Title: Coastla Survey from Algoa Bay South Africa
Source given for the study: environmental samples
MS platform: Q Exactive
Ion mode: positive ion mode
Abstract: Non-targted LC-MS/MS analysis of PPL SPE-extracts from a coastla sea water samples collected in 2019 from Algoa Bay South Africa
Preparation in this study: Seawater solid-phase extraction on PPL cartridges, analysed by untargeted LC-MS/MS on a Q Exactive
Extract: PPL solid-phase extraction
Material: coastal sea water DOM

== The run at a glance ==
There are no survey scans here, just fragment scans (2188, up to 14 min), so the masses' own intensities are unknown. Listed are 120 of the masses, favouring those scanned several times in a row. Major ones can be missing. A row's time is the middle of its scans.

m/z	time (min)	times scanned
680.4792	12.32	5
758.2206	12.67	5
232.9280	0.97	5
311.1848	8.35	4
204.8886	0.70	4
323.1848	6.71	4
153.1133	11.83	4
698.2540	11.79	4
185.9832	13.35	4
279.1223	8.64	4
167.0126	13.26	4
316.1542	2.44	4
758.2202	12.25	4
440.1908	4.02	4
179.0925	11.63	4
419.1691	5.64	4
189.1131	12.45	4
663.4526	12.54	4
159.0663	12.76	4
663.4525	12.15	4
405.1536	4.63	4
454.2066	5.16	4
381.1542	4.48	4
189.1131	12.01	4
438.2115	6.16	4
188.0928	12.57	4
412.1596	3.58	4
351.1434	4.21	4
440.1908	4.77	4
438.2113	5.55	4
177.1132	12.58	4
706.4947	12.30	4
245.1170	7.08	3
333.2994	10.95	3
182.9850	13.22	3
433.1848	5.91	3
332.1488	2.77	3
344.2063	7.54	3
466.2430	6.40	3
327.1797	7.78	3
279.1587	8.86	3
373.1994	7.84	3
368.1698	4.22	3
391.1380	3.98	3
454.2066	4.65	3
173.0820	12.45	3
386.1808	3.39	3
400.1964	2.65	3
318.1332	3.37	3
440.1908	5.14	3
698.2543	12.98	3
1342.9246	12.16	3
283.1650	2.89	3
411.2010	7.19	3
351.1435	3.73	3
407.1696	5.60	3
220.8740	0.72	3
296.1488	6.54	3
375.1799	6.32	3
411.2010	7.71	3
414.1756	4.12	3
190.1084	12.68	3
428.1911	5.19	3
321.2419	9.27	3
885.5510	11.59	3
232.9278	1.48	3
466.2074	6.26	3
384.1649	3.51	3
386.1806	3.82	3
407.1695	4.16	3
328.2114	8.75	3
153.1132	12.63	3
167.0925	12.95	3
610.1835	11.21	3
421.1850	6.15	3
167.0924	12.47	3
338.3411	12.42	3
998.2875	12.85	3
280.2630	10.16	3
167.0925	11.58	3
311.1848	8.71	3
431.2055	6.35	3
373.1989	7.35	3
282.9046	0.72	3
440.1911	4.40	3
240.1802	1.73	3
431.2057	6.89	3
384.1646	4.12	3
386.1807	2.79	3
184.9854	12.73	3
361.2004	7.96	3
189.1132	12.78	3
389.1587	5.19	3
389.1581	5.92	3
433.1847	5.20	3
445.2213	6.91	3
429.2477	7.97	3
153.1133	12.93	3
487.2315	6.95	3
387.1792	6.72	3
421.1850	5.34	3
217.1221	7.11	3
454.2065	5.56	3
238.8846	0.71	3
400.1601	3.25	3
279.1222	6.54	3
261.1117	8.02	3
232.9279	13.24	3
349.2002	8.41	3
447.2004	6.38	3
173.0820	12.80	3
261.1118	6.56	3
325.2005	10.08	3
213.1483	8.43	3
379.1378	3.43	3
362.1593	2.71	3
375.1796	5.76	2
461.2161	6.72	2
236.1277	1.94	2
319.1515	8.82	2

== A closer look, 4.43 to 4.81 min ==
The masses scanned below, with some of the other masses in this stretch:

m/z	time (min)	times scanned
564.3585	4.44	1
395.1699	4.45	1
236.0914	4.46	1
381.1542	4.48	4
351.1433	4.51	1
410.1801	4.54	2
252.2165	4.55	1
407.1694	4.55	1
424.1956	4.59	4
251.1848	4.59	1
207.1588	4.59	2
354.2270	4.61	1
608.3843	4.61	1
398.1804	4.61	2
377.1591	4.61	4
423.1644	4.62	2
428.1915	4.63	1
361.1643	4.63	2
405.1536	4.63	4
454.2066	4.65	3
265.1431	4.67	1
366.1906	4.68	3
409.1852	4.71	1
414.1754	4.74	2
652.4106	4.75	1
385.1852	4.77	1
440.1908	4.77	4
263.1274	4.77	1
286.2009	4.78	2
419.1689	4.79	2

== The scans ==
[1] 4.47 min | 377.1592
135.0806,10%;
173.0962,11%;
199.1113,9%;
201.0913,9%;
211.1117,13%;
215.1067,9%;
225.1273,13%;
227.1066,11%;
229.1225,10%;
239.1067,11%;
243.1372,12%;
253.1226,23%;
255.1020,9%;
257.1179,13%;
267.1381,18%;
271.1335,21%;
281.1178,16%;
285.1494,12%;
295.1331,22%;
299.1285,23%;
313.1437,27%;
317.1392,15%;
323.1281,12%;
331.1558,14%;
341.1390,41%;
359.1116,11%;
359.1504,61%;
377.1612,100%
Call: Ion formula C20H25O7+; adduct and structure open.
Fragment ions:
377.1612 C20H25O7+ (precursor)
359.1504 C20H23O6+ (H2O lost)
341.1390 C20H21O5+ (2 H2O lost)
323.1281 C20H19O4+ (3 H2O lost)
317.1392 C18H21O5+ (C2H4O2 lost)
313.1437 C19H21O4+ (CH2O2 + H2O lost)
299.1285 C18H19O4+ (C2H6O3 lost)
295.1331 C19H19O3+
285.1494 C18H21O3+ (C2H4O4 lost)
281.1178 C18H17O3+
271.1335 C17H19O3+
267.1381 C18H19O2+
257.1179 C16H17O3+
255.1020 C16H15O3+
253.1226 C17H17O2+
239.1067 C16H15O2+
229.1225 C15H17O2+
227.1066 C15H15O2+
225.1273 C16H17O+
215.1067 C14H15O2+
211.1117 C15H15O+
201.0913 C13H13O2+
199.1113 C14H15O+
173.0962 C12H13O+

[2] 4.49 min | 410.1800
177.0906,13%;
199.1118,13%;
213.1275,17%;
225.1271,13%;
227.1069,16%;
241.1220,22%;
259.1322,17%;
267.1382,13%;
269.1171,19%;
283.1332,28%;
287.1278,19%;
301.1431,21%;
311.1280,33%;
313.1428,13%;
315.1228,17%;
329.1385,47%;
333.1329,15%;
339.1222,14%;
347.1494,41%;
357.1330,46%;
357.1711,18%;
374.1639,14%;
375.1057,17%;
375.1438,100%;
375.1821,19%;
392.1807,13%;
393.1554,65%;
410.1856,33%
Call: Ion C20H28NO8+, likely [M+NH4]+ of C20H24O8; structure open.
Fragment ions:
410.1856 C20H28NO8+ (precursor)
393.1554 C20H25O8+ (NH3 lost)
375.1438 C20H23O7+ (H2O + NH3 lost)
357.1330 C20H21O6+ (2 H2O + NH3 lost)
347.1494 C19H23O6+ (CH5NO2 lost)
339.1222 C20H19O5+
333.1329 C18H21O6+ (C2H7NO2 lost)
329.1385 C19H21O5+
315.1228 C18H19O5+
311.1280 C19H19O4+
301.1431 C18H21O4+
287.1278 C17H19O4+
283.1332 C18H19O3+
269.1171 C17H17O3+
267.1382 C18H19O2+
241.1220 C16H17O2+
227.1069 C15H15O2+
225.1271 C16H17O+
213.1275 C15H17O+
199.1118 C14H15O+
177.0906 C11H13O2+

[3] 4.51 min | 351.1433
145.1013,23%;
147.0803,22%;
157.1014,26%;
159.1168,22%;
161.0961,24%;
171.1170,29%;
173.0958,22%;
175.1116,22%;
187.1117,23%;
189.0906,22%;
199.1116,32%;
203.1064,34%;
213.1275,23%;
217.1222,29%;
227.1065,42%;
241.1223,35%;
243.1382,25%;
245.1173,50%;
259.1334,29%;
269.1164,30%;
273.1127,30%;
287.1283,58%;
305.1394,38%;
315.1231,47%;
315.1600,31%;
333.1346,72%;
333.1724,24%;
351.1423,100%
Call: Ion C18H23O7+, likely [M+H]+ of C18H22O7; structure open.
Fragment ions:
351.1423 C18H23O7+ (precursor)
333.1346 C18H21O6+ (H2O lost)
315.1231 C18H19O5+ (2 H2O lost)
305.1394 C17H21O5+ (CH2O2 lost)
287.1283 C17H19O4+ (CH2O2 + H2O lost)
273.1127 C16H17O4+ (C2H6O3 lost)
259.1334 C16H19O3+ (C2H4O4 lost)
245.1173 C15H17O3+
243.1382 C16H19O2+
241.1223 C16H17O2+
227.1065 C15H15O2+
217.1222 C14H17O2+
213.1275 C15H17O+
203.1064 C13H15O2+
199.1116 C14H15O+
189.0906 C12H13O2+
187.1117 C13H15O+
175.1116 C12H15O+
173.0958 C12H13O+
171.1170 C13H15+
161.0961 C11H13O+
159.1168 C12H15+
157.1014 C12H13+
147.0803 C10H11O+

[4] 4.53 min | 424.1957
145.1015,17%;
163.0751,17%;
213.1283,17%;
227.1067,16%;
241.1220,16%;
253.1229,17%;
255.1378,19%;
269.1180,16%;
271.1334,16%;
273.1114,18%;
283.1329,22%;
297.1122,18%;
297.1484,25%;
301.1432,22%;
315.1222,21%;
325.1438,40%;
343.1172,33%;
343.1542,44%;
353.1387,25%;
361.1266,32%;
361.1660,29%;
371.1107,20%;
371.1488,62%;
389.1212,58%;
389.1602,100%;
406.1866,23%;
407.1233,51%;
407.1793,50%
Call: Ion formula C21H30NO8+; adduct and structure open.
Fragment ions:
406.1866 C21H28NO7+ (H2O lost)
389.1602 C21H25O7+ (H2O + NH3 lost)
371.1488 C21H23O6+ (2 H2O + NH3 lost)
361.1660 C20H25O6+ (CH5NO2 lost)
353.1387 C21H21O5+
343.1542 C20H23O5+
343.1172 C19H19O6+
325.1438 C20H21O4+
315.1222 C18H19O5+
301.1432 C18H21O4+
297.1484 C19H21O3+
297.1122 C18H17O4+
283.1329 C18H19O3+
271.1334 C17H19O3+
255.1378 C17H19O2+
241.1220 C16H17O2+
227.1067 C15H15O2+
213.1283 C15H17O+
163.0751 C10H11O2+

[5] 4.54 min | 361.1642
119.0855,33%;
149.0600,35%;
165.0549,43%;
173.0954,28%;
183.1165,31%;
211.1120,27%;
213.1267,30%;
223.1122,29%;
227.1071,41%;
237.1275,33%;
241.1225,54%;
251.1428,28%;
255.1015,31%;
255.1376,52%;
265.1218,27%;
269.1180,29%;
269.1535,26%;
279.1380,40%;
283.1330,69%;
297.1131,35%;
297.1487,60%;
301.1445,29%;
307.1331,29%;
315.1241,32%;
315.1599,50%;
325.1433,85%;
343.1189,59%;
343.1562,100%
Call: Losses from the precursor: 2 H2O to 325.1433, CH2O2 to 315.1599, C2H6O to 315.1241, CH2O2 + H2O to 297.1487. Low-mass fragments fit 119.0855 C9H11+. No formula scored well. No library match.

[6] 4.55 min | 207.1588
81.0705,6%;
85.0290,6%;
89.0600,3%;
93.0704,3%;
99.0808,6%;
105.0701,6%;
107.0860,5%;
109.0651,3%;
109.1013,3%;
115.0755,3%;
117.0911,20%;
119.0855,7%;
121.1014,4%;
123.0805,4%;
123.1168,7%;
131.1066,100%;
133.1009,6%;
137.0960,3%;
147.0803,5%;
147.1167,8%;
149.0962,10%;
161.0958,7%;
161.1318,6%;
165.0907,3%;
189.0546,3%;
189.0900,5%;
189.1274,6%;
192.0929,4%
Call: Ion C10H23O4+, likely [M+H]+ of C10H22O4; structure open.
Fragment ions:
131.1066 C7H15O2+ (C3H8O2 lost)
123.1168 C9H15+
123.0805 C8H11O+
121.1014 C9H13+
119.0855 C9H11+
117.0911 C6H13O2+ (C4H10O2 lost)
107.0860 C8H11+
105.0701 C8H9+
99.0808 C6H11O+
85.0290 C4H5O2+
81.0705 C6H9+

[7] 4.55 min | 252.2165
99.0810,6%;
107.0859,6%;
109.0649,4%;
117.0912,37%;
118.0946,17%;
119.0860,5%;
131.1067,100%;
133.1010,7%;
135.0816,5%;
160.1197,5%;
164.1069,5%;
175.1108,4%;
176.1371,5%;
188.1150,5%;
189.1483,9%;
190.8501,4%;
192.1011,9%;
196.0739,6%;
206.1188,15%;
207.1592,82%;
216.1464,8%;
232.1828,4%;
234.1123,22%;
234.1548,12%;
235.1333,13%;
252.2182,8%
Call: Ion C12H30NO4+, likely [M+NH4]+ of C12H26O4; structure open. Class: Organooxygen compounds.
Fragment ions:
252.2182 C12H30NO4+ (precursor)
207.1592 C10H23O4+ (C2H7N lost)
189.1483 C10H21O3+
131.1067 C7H15O2+
119.0860 C9H11+
117.0912 C6H13O2+
109.0649 C7H9O+
107.0859 C8H11+
99.0810 C6H11O+

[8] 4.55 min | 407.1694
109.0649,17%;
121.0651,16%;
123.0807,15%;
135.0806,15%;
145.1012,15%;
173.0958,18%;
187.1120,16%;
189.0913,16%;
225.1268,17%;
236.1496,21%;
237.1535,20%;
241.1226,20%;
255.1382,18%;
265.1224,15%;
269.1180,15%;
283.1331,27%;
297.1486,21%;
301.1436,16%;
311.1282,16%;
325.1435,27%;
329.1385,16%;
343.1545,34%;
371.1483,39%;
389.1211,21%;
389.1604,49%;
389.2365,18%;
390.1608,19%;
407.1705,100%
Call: Ion C21H27O8+, likely [M+H]+ of C21H26O8; structure open.
Fragment ions:
407.1705 C21H27O8+ (precursor)
389.1604 C21H25O7+ (H2O lost)
371.1483 C21H23O6+ (2 H2O lost)
343.1545 C20H23O5+ (CH2O2 + H2O lost)
329.1385 C19H21O5+ (C2H6O3 lost)
325.1435 C20H21O4+
311.1282 C19H19O4+
301.1436 C18H21O4+
297.1486 C19H21O3+
283.1331 C18H19O3+
269.1180 C17H17O3+
265.1224 C18H17O2+
255.1382 C17H19O2+
241.1226 C16H17O2+
225.1268 C16H17O+
189.0913 C12H13O2+
187.1120 C13H15O+
173.0958 C12H13O+
123.0807 C8H11O+
121.0651 C8H9O+
109.0649 C7H9O+

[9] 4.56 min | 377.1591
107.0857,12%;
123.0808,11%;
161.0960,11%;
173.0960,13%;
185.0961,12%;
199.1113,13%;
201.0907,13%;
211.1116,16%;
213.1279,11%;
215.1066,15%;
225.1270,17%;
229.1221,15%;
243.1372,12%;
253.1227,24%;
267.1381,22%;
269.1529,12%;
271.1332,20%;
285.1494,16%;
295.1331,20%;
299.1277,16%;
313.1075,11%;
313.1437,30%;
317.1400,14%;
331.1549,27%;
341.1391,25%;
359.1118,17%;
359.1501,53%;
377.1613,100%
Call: Ion formula C20H25O7+; adduct and structure open.
Fragment ions:
377.1613 C20H25O7+ (precursor)
359.1501 C20H23O6+ (H2O lost)
341.1391 C20H21O5+ (2 H2O lost)
331.1549 C19H23O5+ (CH2O2 lost)
313.1437 C19H21O4+ (CH2O2 + H2O lost)
313.1075 C18H17O5+
299.1277 C18H19O4+ (C2H6O3 lost)
295.1331 C19H19O3+
285.1494 C18H21O3+ (C2H4O4 lost)
271.1332 C17H19O3+
267.1381 C18H19O2+
253.1227 C17H17O2+
229.1221 C15H17O2+
225.1270 C16H17O+
215.1066 C14H15O2+
213.1279 C15H17O+
211.1116 C15H15O+
201.0907 C13H13O2+
199.1113 C14H15O+
185.0961 C13H13O+
173.0960 C12H13O+
161.0960 C11H13O+
123.0808 C8H11O+
107.0857 C8H11+

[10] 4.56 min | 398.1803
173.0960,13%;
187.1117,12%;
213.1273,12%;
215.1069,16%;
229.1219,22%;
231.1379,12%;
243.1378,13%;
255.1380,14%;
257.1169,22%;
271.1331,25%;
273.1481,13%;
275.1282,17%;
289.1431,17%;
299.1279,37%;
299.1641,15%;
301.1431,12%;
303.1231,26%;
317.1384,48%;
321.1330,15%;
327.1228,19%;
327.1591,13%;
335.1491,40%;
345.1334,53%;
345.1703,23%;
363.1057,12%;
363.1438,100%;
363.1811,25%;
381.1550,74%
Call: Ion formula C19H28NO8+; adduct and structure open.
Fragment ions:
381.1550 C19H25O8+ (NH3 lost)
363.1438 C19H23O7+ (H2O + NH3 lost)
345.1334 C19H21O6+ (2 H2O + NH3 lost)
335.1491 C18H23O6+ (CH5NO2 lost)
327.1228 C19H19O5+
321.1330 C17H21O6+ (C2H7NO2 lost)
317.1384 C18H21O5+
303.1231 C17H19O5+
301.1431 C18H21O4+
299.1279 C18H19O4+
289.1431 C17H21O4+
275.1282 C16H19O4+
273.1481 C17H21O3+
271.1331 C17H19O3+
257.1169 C16H17O3+
255.1380 C17H19O2+
243.1378 C16H19O2+
231.1379 C15H19O2+
229.1219 C15H17O2+
215.1069 C14H15O2+
213.1273 C15H17O+
187.1117 C13H15O+
173.0960 C12H13O+

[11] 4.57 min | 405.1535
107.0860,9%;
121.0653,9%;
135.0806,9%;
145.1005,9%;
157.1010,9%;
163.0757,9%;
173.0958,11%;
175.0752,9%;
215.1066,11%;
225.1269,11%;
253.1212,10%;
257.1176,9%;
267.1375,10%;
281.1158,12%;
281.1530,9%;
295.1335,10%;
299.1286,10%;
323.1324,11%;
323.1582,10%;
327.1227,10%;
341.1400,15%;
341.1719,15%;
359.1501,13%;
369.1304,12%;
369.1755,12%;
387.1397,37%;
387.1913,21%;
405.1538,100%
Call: Ion C21H25O8+, likely [M+H]+ of C21H24O8; structure open. A better scan would help confirm this.
Fragment ions:
405.1538 C21H25O8+ (precursor)
359.1501 C20H23O6+ (CH2O2 lost)
327.1227 C19H19O5+ (C2H6O3 lost)
299.1286 C18H19O4+
295.1335 C19H19O3+
267.1375 C18H19O2+
257.1176 C16H17O3+
225.1269 C16H17O+
215.1066 C14H15O2+
175.0752 C11H11O2+
173.0958 C12H13O+
163.0757 C10H11O2+
157.1010 C12H13+
121.0653 C8H9O+
107.0860 C8H11+

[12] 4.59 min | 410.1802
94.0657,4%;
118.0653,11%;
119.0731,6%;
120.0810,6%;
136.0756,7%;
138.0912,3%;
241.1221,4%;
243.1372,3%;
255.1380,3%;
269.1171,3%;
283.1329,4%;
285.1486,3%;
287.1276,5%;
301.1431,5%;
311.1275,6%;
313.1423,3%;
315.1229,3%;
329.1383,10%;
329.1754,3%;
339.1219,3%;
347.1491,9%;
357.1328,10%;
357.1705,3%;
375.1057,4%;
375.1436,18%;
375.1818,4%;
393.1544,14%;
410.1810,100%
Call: Ion formula C20H28NO8+; adduct and structure open.
Fragment ions:
410.1810 C20H28NO8+ (precursor)
393.1544 C20H25O8+ (NH3 lost)
375.1436 C20H23O7+ (H2O + NH3 lost)
357.1328 C20H21O6+ (2 H2O + NH3 lost)
347.1491 C19H23O6+ (CH5NO2 lost)
329.1383 C19H21O5+
315.1229 C18H19O5+
311.1275 C19H19O4+
301.1431 C18H21O4+
287.1276 C17H19O4+
285.1486 C18H21O3+
283.1329 C18H19O3+
269.1171 C17H17O3+
255.1380 C17H19O2+
241.1221 C16H17O2+

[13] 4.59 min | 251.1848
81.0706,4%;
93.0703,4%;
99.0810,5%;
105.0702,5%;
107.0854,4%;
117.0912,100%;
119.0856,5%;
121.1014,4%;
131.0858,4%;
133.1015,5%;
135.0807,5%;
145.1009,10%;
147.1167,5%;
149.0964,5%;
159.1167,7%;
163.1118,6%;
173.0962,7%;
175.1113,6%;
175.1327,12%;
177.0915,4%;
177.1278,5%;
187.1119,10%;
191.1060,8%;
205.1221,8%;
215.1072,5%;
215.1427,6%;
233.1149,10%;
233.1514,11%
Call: Ion C12H27O5+, likely [M+H]+ of C12H26O5; structure open.
Fragment ions:
175.1327 C9H19O3+ (C3H8O2 lost)
163.1118 C11H15O+
149.0964 C10H13O+
147.1167 C11H15+
131.0858 C10H11+
121.1014 C9H13+
119.0856 C9H11+
117.0912 C6H13O2+
107.0854 C8H11+
105.0702 C8H9+
99.0810 C6H11O+
81.0706 C6H9+

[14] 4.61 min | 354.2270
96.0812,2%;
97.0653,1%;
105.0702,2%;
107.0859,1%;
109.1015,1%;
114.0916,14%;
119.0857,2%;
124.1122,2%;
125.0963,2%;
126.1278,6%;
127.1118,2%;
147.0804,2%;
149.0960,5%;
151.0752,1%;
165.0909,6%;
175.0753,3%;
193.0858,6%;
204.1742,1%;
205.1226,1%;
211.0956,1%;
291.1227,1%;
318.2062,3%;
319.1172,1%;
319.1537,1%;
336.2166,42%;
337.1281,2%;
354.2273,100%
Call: Ion C19H32NO5+, likely [M+H]+ of C19H31NO5; structure open.
Fragment ions:
354.2273 C19H32NO5+ (precursor)
336.2166 C19H30NO4+ (H2O lost)
318.2062 C19H28NO3+ (2 H2O lost)
193.0858 C11H13O3+
175.0753 C11H11O2+
165.0909 C10H13O2+
149.0960 C10H13O+
147.0804 C10H11O+
127.1118 C8H15O+
126.1278 C8H16N+
125.0963 C8H13O+
124.1122 C8H14N+
119.0857 C9H11+
114.0916 C6H12NO+
105.0702 C8H9+
96.0812 C6H10N+

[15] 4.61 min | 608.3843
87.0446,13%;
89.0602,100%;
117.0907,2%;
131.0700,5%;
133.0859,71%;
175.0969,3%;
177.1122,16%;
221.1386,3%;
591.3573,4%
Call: [M+NH4]+ of C26H54O14. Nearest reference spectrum HO-PEG13-OH, OCCOCCOCCOCCOCCOCCOCCOCCOCCOCCOCCOCCOCCO; the fit is partial, so an isomer is as likely.
Fragment ions:
221.1386 C10H21O5+
177.1122 C8H17O4+
117.0907 C6H13O2+
89.0602 C4H9O2+
87.0446 C4H7O2+

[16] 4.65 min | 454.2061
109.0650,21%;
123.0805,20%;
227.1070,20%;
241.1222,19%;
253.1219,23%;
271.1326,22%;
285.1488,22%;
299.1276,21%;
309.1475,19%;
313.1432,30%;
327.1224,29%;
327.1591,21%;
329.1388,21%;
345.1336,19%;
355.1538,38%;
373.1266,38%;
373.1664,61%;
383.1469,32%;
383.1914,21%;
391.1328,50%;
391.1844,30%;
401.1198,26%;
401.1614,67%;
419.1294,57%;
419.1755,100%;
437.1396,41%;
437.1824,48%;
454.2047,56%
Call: Low-mass fragments fit 123.0805 C8H11O+, 109.0650 C7H9O+. No formula scored well. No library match.

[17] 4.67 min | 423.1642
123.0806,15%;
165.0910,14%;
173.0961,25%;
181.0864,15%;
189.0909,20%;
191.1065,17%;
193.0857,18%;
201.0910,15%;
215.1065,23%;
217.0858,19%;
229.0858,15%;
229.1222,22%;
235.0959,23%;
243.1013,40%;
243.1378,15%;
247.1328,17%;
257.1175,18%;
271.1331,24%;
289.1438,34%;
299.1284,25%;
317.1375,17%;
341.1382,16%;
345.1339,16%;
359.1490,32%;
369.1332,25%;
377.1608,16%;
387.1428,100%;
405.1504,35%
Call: Ion C21H27O9+, likely [M+H]+ of C21H26O9; structure open.
Fragment ions:
377.1608 C20H25O7+ (CH2O2 lost)
369.1332 C21H21O6+ (3 H2O lost)
359.1490 C20H23O6+ (CH2O2 + H2O lost)
345.1339 C19H21O6+ (C2H6O3 lost)
341.1382 C20H21O5+
299.1284 C18H19O4+
289.1438 C17H21O4+
271.1331 C17H19O3+
257.1175 C16H17O3+
247.1328 C15H19O3+
243.1378 C16H19O2+
243.1013 C15H15O3+
235.0959 C13H15O4+
229.1222 C15H17O2+
229.0858 C14H13O3+
217.0858 C13H13O3+
215.1065 C14H15O2+
201.0910 C13H13O2+
193.0857 C11H13O3+
191.1065 C12H15O2+
189.0909 C12H13O2+
181.0864 C10H13O3+
173.0961 C12H13O+
165.0910 C10H13O2+
123.0806 C8H11O+

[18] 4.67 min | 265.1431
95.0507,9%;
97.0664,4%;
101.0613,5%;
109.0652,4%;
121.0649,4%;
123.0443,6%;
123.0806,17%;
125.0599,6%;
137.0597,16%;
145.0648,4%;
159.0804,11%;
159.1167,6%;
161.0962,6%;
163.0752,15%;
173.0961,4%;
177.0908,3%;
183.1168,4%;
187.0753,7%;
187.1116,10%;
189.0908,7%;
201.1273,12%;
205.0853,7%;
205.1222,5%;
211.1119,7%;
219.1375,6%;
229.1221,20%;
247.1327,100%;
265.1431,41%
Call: Ion formula C15H21O4+; adduct and structure open.
Fragment ions:
265.1431 C15H21O4+ (precursor)
247.1327 C15H19O3+ (H2O lost)
229.1221 C15H17O2+ (2 H2O lost)
219.1375 C14H19O2+ (CH2O2 lost)
211.1119 C15H15O+ (3 H2O lost)
205.1222 C13H17O2+ (C2H4O2 lost)
205.0853 C12H13O3+ (C3H8O lost)
201.1273 C14H17O+ (CH2O2 + H2O lost)
189.0908 C12H13O2+ (C3H8O2 lost)
187.1116 C13H15O+ (C2H6O3 lost)
187.0753 C12H11O2+
163.0752 C10H11O2+
161.0962 C11H13O+
159.1167 C12H15+
159.0804 C11H11O+
137.0597 C8H9O2+
125.0599 C7H9O2+
123.0806 C8H11O+
123.0443 C7H7O2+
121.0649 C8H9O+
109.0652 C7H9O+

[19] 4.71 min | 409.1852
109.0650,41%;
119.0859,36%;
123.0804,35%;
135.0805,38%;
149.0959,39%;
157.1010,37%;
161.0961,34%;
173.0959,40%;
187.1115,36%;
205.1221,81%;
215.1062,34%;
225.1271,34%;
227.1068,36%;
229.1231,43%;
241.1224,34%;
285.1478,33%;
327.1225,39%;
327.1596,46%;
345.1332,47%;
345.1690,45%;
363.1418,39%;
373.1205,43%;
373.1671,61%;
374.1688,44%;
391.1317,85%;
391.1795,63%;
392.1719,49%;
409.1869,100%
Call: Ion formula probably C21H29O8+.
Fragment ions:
409.1869 C21H29O8+ (precursor)
345.1332 C19H21O6+
327.1596 C20H23O4+
327.1225 C19H19O5+
241.1224 C16H17O2+
229.1231 C15H17O2+
227.1068 C15H15O2+
225.1271 C16H17O+
215.1062 C14H15O2+
205.1221 C13H17O2+
187.1115 C13H15O+
173.0959 C12H13O+
161.0961 C11H13O+
157.1010 C12H13+
149.0959 C10H13O+
123.0804 C8H11O+
119.0859 C9H11+
109.0650 C7H9O+

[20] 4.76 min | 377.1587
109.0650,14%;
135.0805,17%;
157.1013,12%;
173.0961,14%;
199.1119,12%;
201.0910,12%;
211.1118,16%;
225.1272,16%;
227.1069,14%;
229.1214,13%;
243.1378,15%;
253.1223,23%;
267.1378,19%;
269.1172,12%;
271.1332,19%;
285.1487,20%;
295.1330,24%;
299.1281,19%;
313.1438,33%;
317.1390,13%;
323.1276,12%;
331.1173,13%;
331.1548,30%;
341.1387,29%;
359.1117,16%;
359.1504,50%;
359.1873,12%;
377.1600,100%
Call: Ion formula C20H25O7+; adduct and structure open.
Fragment ions:
377.1600 C20H25O7+ (precursor)
359.1504 C20H23O6+ (H2O lost)
341.1387 C20H21O5+ (2 H2O lost)
331.1548 C19H23O5+ (CH2O2 lost)
331.1173 C18H19O6+ (C2H6O lost)
323.1276 C20H19O4+ (3 H2O lost)
317.1390 C18H21O5+ (C2H4O2 lost)
313.1438 C19H21O4+ (CH2O2 + H2O lost)
299.1281 C18H19O4+ (C2H6O3 lost)
295.1330 C19H19O3+
285.1487 C18H21O3+ (C2H4O4 lost)
271.1332 C17H19O3+
269.1172 C17H17O3+
267.1378 C18H19O2+
253.1223 C17H17O2+
243.1378 C16H19O2+
227.1069 C15H15O2+
225.1272 C16H17O+
211.1118 C15H15O+
201.0910 C13H13O2+
199.1119 C14H15O+
173.0961 C12H13O+
157.1013 C12H13+
109.0650 C7H9O+

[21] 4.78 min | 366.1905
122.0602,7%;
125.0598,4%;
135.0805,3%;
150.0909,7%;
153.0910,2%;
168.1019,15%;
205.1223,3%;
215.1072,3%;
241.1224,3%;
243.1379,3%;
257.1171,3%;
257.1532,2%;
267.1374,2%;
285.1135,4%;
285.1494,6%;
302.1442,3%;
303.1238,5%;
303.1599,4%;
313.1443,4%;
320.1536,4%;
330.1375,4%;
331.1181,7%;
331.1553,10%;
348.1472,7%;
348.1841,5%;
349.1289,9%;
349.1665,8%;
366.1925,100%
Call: Ion formula C19H28NO6+; adduct and structure open.
Fragment ions:
366.1925 C19H28NO6+ (precursor)
331.1553 C19H23O5+ (H2O + NH3 lost)
313.1443 C19H21O4+ (2 H2O + NH3 lost)
303.1599 C18H23O4+ (CH5NO2 lost)
303.1238 C17H19O5+
285.1494 C18H21O3+
285.1135 C17H17O4+
267.1374 C18H19O2+
257.1532 C17H21O2+
257.1171 C16H17O3+
243.1379 C16H19O2+
241.1224 C16H17O2+
215.1072 C14H15O2+
205.1223 C13H17O2+
168.1019 C9H14NO2+
153.0910 C9H13O2+
150.0909 C9H12NO+
125.0598 C7H9O2+

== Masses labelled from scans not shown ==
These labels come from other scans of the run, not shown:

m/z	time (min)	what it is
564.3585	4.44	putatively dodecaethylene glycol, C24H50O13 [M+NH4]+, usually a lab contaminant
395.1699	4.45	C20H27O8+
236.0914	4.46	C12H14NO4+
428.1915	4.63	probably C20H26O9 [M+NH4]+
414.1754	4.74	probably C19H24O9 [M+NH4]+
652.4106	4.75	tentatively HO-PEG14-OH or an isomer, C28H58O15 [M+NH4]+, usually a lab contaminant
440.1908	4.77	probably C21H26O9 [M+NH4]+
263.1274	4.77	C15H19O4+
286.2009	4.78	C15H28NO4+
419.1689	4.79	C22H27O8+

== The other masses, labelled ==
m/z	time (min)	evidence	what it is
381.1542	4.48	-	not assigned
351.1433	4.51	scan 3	probably C18H22O7 [M+H]+
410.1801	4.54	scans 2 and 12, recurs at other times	probably C20H24O8 [M+NH4]+ (perhaps background, or a peak's tail)
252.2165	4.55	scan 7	probably C12H26O4 [M+NH4]+
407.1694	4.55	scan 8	probably C21H26O8 [M+H]+
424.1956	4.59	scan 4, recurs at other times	C21H30NO8+ (perhaps background, or a peak's tail)
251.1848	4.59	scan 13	probably C12H26O5 [M+H]+
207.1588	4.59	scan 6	probably C10H22O4 [M+H]+
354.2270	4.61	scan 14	probably C19H31NO5 [M+H]+
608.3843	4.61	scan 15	tentatively HO-PEG13-OH or an isomer, C26H54O14 [M+NH4]+, usually a lab contaminant
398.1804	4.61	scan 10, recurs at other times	C19H28NO8+ (perhaps background, or a peak's tail)
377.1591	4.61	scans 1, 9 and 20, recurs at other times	C20H25O7+ (perhaps background, or a peak's tail)
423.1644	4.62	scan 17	probably C21H26O9 [M+H]+
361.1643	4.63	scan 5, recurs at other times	not assigned (perhaps background, or a peak's tail)
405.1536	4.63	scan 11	probably C21H24O8 [M+H]+
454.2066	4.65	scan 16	not assigned
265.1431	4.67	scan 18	C15H21O4+
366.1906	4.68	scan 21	C19H28NO6+
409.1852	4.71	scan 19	tentatively C21H29O8+
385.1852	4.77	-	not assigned